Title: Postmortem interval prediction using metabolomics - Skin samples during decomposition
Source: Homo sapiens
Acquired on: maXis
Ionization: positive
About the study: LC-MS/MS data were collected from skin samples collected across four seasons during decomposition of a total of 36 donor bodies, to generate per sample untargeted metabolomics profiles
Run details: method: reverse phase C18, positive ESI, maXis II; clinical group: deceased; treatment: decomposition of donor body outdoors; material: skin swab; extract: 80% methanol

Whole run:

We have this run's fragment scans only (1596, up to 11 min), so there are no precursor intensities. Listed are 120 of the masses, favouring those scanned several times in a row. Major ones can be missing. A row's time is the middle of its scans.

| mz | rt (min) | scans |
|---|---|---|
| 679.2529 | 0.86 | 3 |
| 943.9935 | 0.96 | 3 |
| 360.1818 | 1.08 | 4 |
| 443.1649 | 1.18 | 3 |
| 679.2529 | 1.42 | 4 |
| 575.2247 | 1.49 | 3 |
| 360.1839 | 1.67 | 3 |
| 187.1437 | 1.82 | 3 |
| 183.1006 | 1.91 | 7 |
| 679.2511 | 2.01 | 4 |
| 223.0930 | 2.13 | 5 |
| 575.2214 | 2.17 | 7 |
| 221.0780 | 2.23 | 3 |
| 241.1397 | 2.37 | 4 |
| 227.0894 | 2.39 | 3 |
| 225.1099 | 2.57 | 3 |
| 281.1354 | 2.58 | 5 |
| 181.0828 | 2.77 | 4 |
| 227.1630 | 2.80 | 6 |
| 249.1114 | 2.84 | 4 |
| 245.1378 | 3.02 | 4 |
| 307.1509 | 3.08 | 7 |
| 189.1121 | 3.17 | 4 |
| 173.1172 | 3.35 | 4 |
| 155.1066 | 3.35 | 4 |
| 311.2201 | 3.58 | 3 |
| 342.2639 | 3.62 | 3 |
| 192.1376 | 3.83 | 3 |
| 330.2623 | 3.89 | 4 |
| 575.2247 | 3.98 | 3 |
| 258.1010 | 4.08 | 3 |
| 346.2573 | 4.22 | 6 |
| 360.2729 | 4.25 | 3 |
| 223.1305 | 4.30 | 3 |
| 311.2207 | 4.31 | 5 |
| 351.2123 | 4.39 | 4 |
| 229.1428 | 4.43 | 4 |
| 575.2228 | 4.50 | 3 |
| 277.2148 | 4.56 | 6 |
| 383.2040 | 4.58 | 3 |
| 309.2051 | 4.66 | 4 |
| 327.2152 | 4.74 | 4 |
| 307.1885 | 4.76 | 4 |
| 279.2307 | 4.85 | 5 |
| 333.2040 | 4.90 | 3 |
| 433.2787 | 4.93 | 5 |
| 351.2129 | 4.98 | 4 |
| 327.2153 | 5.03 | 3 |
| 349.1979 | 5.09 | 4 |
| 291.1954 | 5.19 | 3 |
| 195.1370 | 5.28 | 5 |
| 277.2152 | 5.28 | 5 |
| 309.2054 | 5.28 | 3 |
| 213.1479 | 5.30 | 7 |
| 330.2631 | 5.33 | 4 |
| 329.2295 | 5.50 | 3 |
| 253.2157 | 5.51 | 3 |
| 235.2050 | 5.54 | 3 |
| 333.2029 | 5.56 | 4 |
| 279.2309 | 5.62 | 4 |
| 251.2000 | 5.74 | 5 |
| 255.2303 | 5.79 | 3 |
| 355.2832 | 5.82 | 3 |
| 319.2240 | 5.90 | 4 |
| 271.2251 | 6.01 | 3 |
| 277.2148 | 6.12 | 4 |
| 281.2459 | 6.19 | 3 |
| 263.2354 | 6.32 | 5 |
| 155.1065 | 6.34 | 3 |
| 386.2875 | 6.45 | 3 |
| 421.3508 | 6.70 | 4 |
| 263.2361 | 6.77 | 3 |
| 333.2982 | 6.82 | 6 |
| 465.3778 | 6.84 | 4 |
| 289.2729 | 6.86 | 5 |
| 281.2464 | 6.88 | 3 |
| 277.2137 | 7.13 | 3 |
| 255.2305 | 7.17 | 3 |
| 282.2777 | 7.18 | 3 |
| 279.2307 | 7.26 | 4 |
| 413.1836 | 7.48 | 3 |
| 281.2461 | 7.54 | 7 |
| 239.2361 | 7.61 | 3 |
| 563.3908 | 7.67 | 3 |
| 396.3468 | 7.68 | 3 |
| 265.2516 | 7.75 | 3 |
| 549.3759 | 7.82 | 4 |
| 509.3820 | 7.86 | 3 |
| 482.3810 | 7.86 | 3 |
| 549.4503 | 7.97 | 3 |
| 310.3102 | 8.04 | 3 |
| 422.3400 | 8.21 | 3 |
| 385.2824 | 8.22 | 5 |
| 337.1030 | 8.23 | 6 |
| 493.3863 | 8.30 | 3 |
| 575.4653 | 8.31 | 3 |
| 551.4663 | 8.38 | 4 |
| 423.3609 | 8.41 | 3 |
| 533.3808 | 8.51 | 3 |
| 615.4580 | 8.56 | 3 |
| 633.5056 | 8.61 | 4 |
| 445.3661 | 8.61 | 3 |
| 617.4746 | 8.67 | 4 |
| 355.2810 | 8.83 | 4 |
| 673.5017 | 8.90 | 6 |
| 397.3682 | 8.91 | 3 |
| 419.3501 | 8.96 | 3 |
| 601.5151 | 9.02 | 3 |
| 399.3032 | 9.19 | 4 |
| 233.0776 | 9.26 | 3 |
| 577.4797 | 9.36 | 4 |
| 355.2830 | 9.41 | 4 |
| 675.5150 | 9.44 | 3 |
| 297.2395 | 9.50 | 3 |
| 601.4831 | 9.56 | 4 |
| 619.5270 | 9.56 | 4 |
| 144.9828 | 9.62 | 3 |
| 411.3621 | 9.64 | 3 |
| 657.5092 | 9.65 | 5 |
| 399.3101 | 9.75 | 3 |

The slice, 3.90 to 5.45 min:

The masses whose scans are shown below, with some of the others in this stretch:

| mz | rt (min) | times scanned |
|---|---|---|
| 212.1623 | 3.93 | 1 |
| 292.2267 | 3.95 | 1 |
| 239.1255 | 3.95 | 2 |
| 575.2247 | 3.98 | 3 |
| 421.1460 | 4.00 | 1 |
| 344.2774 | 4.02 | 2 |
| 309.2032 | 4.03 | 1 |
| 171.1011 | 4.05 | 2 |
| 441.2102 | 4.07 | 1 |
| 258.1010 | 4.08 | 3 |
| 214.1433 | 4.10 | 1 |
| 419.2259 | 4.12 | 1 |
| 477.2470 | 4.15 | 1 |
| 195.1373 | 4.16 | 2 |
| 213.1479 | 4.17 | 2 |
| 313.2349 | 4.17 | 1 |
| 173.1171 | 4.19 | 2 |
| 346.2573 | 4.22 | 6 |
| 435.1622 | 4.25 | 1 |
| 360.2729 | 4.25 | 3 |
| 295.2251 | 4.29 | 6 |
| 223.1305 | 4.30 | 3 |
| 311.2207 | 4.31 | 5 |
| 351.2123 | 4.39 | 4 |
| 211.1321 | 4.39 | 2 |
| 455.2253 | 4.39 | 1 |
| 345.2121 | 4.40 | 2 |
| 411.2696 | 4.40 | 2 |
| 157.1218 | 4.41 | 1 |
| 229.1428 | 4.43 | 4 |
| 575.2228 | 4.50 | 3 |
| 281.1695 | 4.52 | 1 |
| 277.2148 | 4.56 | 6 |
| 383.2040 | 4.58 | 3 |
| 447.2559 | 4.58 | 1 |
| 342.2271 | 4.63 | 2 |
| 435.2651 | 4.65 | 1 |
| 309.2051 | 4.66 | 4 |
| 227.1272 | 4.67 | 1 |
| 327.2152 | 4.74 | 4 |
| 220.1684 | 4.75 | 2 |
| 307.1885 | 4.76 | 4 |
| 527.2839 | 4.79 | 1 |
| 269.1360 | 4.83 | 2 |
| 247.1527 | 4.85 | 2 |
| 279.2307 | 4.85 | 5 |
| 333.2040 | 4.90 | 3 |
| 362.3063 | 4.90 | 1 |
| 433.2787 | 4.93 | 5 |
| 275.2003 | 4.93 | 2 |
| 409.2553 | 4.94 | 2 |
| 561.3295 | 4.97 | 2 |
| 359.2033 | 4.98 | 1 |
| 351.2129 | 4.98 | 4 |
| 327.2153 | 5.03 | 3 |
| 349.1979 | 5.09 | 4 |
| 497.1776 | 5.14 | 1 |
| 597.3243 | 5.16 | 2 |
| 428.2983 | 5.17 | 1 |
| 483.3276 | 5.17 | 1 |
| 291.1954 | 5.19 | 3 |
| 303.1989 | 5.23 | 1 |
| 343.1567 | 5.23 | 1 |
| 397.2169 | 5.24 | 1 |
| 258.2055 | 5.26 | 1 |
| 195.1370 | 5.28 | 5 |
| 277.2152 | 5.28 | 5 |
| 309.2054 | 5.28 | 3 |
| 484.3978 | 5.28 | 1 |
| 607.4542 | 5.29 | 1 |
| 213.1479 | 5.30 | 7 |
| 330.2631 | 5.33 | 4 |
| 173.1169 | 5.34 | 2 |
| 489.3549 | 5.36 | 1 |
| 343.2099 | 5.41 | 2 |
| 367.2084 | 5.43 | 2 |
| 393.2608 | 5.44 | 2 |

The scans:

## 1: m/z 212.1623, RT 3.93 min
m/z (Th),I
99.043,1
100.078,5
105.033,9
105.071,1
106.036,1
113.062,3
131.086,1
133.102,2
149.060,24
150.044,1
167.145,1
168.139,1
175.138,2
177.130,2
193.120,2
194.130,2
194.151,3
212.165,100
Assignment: Tentative composition C12H22NO2+. A better scan would help confirm this.

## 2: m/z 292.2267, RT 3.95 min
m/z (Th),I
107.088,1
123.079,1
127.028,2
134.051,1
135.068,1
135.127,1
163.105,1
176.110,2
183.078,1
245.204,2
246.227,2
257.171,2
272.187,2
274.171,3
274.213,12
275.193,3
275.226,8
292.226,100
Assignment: Tentative composition C18H30NO2+.

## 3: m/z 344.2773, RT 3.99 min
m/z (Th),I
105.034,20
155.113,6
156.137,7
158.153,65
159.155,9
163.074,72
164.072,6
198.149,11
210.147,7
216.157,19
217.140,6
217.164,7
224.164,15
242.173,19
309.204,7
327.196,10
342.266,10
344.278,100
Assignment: Tentative composition C19H38NO4+. A better scan would help confirm this. (p = 0.81).
Assigned peaks:
105.034 C7H5O+
156.137 C9H18NO+ (C10H20O3 lost)
158.153 C9H20NO+ (C10H18O3 lost)
163.074 C10H11O2+
198.149 C11H20NO2+ (C8H18O2 lost)
216.157 C11H22NO3+ (C8H16O lost)
242.173 C13H24NO3+ (C6H14O lost)
344.278 C19H38NO4+ (precursor)

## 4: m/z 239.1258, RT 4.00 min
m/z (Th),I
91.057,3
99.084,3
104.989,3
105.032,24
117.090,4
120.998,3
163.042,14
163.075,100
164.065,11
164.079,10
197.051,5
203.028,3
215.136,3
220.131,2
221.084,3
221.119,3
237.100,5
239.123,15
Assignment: Likely formula C13H18O4 ([M+H]+, ion C13H19O4+). A better scan would help confirm this. (p = 0.92).
Assigned peaks:
105.032 C7H5O+ (C6H14O3 lost)
163.075 C10H11O2+ (C3H8O2 lost)
Candidates for C13H18O4 [M+H]+, with the chance of each:
0.17 1-(2-hydroxypropoxy)propan-2-yl benzoate, CC(O)COCC(C)OC(=O)c1ccccc1
0.08 1-(1-hydroxypropan-2-yloxy)propan-2-yl benzoate, CC(CO)OCC(C)OC(=O)c1ccccc1
0.08 2-(2-hydroxypropoxy)propyl benzoate, CC(O)COC(C)COC(=O)c1ccccc1
0.05 3-(3-hydroxypropoxy)propyl benzoate, O=C(OCCCOCCCO)c1ccccc1
0.04 2-(1-hydroxypropan-2-yloxy)propyl benzoate, CC(CO)OC(C)COC(=O)c1ccccc1
0.58 other

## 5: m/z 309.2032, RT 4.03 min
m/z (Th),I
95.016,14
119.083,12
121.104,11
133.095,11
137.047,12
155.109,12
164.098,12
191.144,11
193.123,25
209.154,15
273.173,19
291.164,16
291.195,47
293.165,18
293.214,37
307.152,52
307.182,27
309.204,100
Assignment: Tentative composition C18H29O4+. A better scan would help confirm this. Some main peaks are unassigned, so the spectrum may be mixed.

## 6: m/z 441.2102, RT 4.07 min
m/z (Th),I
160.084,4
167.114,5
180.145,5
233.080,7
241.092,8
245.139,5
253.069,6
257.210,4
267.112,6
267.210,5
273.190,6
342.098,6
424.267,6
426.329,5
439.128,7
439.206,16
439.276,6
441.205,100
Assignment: The ion is C20H34NaO9+. This ion alone may not settle the call.

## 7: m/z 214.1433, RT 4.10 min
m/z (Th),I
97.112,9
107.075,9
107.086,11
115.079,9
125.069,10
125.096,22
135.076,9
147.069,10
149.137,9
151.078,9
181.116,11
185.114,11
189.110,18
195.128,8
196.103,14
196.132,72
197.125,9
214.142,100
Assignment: Tentative composition C11H20NO3+.

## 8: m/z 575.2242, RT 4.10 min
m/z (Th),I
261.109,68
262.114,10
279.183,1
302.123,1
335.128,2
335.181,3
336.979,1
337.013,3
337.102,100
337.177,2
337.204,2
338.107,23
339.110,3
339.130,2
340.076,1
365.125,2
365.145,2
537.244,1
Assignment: Tentative composition C31H36NaO9+. (p = 0.60).
Assigned peaks:
261.109 C13H18NaO4+
337.102 C18H18NaO5+

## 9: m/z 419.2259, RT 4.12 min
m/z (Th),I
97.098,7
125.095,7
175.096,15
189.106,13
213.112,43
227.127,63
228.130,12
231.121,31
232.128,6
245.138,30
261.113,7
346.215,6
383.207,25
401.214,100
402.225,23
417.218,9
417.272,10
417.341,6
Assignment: Tentative composition C20H35O9+.
Assigned peaks:
125.095 C8H13O+
175.096 C8H15O4+
213.112 C11H17O4+
227.127 C12H19O4+ (C8H16O5 lost)
231.121 C11H19O5+ (C9H16O4 lost)
245.138 C12H21O5+ (C8H14O4 lost)
383.207 C20H31O7+ (2 H2O lost)
401.214 C20H33O8+ (H2O lost)

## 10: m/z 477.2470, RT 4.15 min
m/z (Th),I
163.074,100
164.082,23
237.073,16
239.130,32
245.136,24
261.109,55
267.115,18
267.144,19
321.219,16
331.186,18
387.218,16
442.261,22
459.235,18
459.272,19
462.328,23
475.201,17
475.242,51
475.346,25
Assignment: Tentative composition C26H37O8+. A better scan would help confirm this. Some main peaks are unassigned, so the spectrum may be mixed.

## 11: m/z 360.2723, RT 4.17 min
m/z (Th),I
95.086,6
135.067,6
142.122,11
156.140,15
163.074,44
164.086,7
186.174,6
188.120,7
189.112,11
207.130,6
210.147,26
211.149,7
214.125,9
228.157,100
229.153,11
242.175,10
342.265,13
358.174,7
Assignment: Tentative composition C19H38NO5+. A better scan would help confirm this. (p = 0.84).
Assigned peaks:
95.086 C7H11+
135.067 C5H11O4+
142.122 C8H16NO+
163.074 C10H11O2+
189.112 C9H17O4+ (C10H21NO lost)
228.157 C12H22NO3+ (C7H16O2 lost)
242.175 C13H24NO3+ (C6H14O2 lost)
342.265 C19H36NO4+ (H2O lost)

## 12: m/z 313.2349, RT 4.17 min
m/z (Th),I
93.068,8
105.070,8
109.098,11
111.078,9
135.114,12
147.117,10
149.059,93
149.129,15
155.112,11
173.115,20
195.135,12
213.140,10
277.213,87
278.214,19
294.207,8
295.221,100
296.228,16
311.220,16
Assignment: The ion is C18H33O4+. A better scan would help confirm this.

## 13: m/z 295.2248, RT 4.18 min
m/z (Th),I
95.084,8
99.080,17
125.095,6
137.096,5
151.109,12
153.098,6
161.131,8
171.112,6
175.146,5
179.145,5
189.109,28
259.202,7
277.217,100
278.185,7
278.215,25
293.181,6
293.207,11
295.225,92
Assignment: Likely formula C18H30O3 ([M+H]+, ion C18H31O3+). (p = 0.89). Likely class: Fatty Acyls.
Assigned peaks:
99.080 C6H11O+ (C12H20O2 lost)
125.095 C8H13O+ (C10H18O2 lost)
137.096 C9H13O+ (C9H18O2 lost)
161.131 C12H17+ (C6H14O3 lost)
277.217 C18H29O2+ (H2O lost)
295.225 C18H31O3+ (precursor)

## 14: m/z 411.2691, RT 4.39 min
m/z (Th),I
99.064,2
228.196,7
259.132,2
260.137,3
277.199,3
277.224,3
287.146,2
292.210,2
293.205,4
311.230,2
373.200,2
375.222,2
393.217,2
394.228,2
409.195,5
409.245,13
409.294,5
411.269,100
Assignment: No formula scored well. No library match.

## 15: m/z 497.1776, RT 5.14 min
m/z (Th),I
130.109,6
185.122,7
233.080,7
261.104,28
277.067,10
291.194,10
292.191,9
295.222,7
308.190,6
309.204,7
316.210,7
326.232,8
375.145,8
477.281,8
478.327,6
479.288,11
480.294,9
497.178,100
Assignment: Tentative composition C25H30NaO9+. A better scan would help confirm this.

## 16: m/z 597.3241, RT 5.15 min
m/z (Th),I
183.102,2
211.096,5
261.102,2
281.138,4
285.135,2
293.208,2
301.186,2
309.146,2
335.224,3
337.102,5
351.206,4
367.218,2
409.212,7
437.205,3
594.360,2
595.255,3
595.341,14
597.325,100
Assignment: Tentative composition C29H50NaO11+. This ion alone may not settle the call.

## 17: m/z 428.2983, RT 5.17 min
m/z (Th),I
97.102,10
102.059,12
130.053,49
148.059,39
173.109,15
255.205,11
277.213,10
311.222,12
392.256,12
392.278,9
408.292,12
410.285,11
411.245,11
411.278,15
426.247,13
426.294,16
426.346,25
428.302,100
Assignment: Tentative composition C23H42NO6+.

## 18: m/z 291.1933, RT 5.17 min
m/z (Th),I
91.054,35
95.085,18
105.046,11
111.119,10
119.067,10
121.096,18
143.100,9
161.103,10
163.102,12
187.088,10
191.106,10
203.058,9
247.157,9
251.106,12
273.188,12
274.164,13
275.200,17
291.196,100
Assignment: Tentative composition C18H27O3+. A better scan would help confirm this.

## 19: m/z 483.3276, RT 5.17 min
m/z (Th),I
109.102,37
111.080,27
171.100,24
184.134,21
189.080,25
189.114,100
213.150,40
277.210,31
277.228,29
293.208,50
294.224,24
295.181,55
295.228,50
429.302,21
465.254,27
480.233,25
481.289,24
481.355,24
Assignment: By mass alone: 109.102 C8H13+. No formula scored well. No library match.

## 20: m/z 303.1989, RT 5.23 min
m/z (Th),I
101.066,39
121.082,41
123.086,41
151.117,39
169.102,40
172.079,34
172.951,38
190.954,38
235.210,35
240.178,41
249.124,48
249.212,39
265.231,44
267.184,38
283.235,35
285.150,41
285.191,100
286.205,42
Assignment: Losses from the precursor: H2O to 285.191. No formula scored well. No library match.

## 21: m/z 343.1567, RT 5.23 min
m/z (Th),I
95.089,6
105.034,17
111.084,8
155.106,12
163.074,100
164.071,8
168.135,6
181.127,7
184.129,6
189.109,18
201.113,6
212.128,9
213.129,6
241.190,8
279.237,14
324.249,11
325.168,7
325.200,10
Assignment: [M+H]+ of C20H22O5; best candidate, uncertain: Di(propylene glycol) dibenzoate, CC(COCC(C)OC(=O)c1ccccc1)OC(=O)c1ccccc1. A better scan would help confirm this. (p = 0.54).
Assigned peaks:
105.034 C7H5O+
155.106 C9H15O2+ (C11H8O3 lost)
163.074 C10H11O2+ (C10H12O3 lost)
201.113 C10H17O4+ (C10H6O lost)
213.129 C15H17O+ (C5H6O4 lost)
Candidates for C20H22O5 [M+H]+, with the chance of each:
0.54 Di(propylene glycol) dibenzoate, CC(COCC(C)OC(=O)c1ccccc1)OC(=O)c1ccccc1
0.06 2-(2-benzoyloxypropoxy)propyl benzoate, CC(COC(=O)c1ccccc1)OCC(C)OC(=O)c1ccccc1
0.06 3-(3-benzoyloxypropoxy)propyl benzoate, O=C(OCCCOCCCOC(=O)c1ccccc1)c1ccccc1
0.34 other

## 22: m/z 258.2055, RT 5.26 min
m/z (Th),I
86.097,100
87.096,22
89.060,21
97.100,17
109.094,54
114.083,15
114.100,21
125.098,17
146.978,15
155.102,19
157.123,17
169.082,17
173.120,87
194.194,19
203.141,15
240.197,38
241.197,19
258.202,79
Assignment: Losses from the precursor: H2O to 240.197. By mass alone: 97.100 C7H13+, 89.060 C4H9O2+, 86.097 C5H12N+. No formula scored well. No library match.

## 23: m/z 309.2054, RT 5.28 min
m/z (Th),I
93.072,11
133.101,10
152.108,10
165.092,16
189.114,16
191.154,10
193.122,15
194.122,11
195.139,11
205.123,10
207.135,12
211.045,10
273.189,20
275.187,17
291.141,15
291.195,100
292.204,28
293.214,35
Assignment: Tentative composition C18H29O4+. (p = 0.58).
Assigned peaks:
133.101 C10H13+ (C8H16O4 lost)
165.092 C10H13O2+ (C8H16O2 lost)
189.114 C9H17O4+ (C9H12 lost)
193.122 C12H17O2+ (C6H12O2 lost)
195.139 C12H19O2+ (C6H10O2 lost)
205.123 C13H17O2+ (C5H12O2 lost)
291.195 C18H27O3+ (H2O lost)

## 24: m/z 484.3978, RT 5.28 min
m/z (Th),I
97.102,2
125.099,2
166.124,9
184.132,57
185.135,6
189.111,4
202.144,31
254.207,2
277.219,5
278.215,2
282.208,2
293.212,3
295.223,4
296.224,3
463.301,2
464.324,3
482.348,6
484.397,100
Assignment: Likely formula C28H53NO5 ([M+H]+, ion C28H54NO5+). (p = 0.83).
Assigned peaks:
166.124 C10H16NO+
184.132 C10H18NO2+
189.111 C9H17O4+
202.144 C10H20NO3+
296.224 C17H30NO3+ (C11H24O2 lost)
484.397 C28H54NO5+ (precursor)

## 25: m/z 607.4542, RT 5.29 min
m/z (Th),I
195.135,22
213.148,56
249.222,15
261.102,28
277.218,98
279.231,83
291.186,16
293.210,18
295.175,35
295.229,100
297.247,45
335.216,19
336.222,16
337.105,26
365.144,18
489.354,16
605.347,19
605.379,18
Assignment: Tentative composition C36H63O7+. (p = 0.64).
Assigned peaks:
213.148 C12H21O3+
249.222 C17H29O+
277.218 C18H29O2+
279.231 C18H31O2+
293.210 C18H29O3+
295.175 C13H27O7+
295.229 C18H31O3+
489.354 C30H49O5+ (C6H14O2 lost)

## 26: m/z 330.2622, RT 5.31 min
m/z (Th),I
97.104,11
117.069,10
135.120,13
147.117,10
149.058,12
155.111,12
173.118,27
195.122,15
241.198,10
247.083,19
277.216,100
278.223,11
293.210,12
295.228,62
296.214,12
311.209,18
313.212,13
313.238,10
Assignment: Tentative composition C18H36NO4+. (p = 0.84).
Assigned peaks:
117.069 C9H9+
147.117 C11H15+
149.058 C9H9O2+
173.118 C9H17O3+ (C9H19NO lost)
241.198 C18H25+
277.216 C18H29O2+ (2 H2O + NH3 lost)
295.228 C18H31O3+ (H2O + NH3 lost)
313.238 C18H33O4+ (NH3 lost)

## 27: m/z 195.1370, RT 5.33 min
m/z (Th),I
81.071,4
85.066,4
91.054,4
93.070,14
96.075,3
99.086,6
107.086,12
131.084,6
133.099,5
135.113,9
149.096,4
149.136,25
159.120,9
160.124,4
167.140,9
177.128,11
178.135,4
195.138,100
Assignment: The ion is C12H19O2+.

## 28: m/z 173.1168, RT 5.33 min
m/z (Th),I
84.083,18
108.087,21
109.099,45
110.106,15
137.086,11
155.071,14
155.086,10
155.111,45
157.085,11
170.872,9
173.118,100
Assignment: Likely formula C9H16O3 ([M+H]+, ion C9H17O3+).

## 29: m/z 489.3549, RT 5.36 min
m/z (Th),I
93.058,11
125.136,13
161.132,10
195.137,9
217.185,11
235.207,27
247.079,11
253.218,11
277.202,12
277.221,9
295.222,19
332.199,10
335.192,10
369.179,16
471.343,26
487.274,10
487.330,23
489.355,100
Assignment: Tentative composition C30H49O5+. A better scan would help confirm this.

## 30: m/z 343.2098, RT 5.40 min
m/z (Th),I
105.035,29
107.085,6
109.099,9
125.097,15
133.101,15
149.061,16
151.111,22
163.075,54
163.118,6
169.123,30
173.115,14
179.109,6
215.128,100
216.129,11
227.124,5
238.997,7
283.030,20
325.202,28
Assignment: Losses from the precursor: H2O to 325.202. Ranked ion formulas (unconfirmed): C19H27N4O2+, score 0.09. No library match.

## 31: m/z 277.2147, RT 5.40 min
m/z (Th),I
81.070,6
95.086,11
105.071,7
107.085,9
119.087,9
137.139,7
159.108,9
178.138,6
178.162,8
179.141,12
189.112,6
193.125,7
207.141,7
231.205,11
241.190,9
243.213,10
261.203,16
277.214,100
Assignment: Tentative composition C18H29O2+.

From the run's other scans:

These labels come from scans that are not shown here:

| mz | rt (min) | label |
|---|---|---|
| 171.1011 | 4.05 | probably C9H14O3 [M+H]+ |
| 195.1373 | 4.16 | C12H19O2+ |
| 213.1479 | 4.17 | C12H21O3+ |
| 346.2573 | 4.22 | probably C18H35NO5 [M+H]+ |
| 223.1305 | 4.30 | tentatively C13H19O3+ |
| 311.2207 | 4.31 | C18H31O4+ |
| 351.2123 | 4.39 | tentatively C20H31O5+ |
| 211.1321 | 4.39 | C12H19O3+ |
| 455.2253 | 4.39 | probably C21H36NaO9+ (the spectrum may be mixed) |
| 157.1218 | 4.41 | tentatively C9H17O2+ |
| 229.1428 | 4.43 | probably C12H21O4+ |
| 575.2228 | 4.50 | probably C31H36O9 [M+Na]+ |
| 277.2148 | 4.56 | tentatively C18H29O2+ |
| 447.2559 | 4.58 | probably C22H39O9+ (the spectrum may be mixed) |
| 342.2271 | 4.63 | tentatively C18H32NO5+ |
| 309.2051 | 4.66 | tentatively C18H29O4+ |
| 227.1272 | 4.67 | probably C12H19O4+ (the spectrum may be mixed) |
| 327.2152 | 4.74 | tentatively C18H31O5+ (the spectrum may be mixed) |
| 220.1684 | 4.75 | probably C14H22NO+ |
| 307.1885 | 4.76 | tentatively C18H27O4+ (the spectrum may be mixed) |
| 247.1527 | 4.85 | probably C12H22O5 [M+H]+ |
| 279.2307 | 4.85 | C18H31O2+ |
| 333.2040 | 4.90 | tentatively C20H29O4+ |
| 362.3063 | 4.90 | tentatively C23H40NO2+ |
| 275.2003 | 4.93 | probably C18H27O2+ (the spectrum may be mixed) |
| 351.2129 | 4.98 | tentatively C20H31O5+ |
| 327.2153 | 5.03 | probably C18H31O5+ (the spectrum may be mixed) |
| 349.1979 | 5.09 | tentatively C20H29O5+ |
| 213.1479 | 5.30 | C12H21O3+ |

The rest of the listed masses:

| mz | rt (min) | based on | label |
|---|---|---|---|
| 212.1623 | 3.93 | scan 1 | tentatively C12H22NO2+ |
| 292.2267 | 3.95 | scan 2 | tentatively C18H30NO2+ |
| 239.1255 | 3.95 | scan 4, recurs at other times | probably C13H18O4 [M+H]+ (perhaps background, or a peak's tail) |
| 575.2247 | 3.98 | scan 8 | tentatively C31H36NaO9+ |
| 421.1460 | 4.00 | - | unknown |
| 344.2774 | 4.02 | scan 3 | tentatively C19H38NO4+ |
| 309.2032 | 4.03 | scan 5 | tentatively C18H29O4+ (the spectrum may be mixed) |
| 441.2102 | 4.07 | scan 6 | probably C20H34NaO9+ |
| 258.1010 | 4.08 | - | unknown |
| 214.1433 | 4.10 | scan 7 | tentatively C11H20NO3+ |
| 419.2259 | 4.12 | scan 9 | tentatively C20H35O9+ |
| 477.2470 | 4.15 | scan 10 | tentatively C26H37O8+ (the spectrum may be mixed) |
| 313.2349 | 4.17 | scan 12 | probably C18H33O4+ |
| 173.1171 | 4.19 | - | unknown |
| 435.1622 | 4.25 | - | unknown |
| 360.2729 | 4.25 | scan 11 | tentatively C19H38NO5+ |
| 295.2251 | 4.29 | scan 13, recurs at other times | probably C18H30O3 [M+H]+ (perhaps background, or a peak's tail) |
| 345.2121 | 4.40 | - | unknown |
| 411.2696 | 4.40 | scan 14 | unknown |
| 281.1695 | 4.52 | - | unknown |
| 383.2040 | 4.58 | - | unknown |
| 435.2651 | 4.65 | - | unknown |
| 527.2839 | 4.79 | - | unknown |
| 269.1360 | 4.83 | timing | probably [M+Na]+ of the molecule that gives 247.1527 (C12H22O5) |
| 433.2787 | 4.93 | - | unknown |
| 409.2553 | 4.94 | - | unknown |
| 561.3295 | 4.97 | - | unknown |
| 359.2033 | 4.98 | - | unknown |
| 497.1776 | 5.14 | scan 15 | tentatively C25H30NaO9+ |
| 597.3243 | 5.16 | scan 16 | tentatively C29H50NaO11+ |
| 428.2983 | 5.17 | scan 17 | tentatively C23H42NO6+ |
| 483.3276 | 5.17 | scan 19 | unknown |
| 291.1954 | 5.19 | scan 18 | tentatively C18H27O3+ |
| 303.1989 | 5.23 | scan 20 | unknown |
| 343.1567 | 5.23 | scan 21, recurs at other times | tentatively Di(propylene glycol) dibenzoate, C20H22O5 [M+H]+, usually a lab contaminant (perhaps background, or a peak's tail) |
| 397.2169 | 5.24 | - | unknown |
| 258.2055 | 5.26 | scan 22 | unknown |
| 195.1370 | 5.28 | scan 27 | probably C12H19O2+ |
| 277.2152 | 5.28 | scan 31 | tentatively C18H29O2+ |
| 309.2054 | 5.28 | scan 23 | tentatively C18H29O4+ |
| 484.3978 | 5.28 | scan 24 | probably C28H53NO5 [M+H]+ |
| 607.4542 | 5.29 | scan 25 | tentatively C36H63O7+ |
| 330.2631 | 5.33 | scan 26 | tentatively C18H36NO4+ |
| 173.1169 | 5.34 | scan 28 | probably C9H16O3 [M+H]+ |
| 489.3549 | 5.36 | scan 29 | tentatively C30H49O5+ |
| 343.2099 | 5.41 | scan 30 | unknown |
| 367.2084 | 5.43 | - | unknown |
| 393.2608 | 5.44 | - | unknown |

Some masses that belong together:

- At 4.85 min, 2 masses probably come from one molecule, C12H22O5: 247.1527 [M+H]+ and 269.1360 [M+Na]+.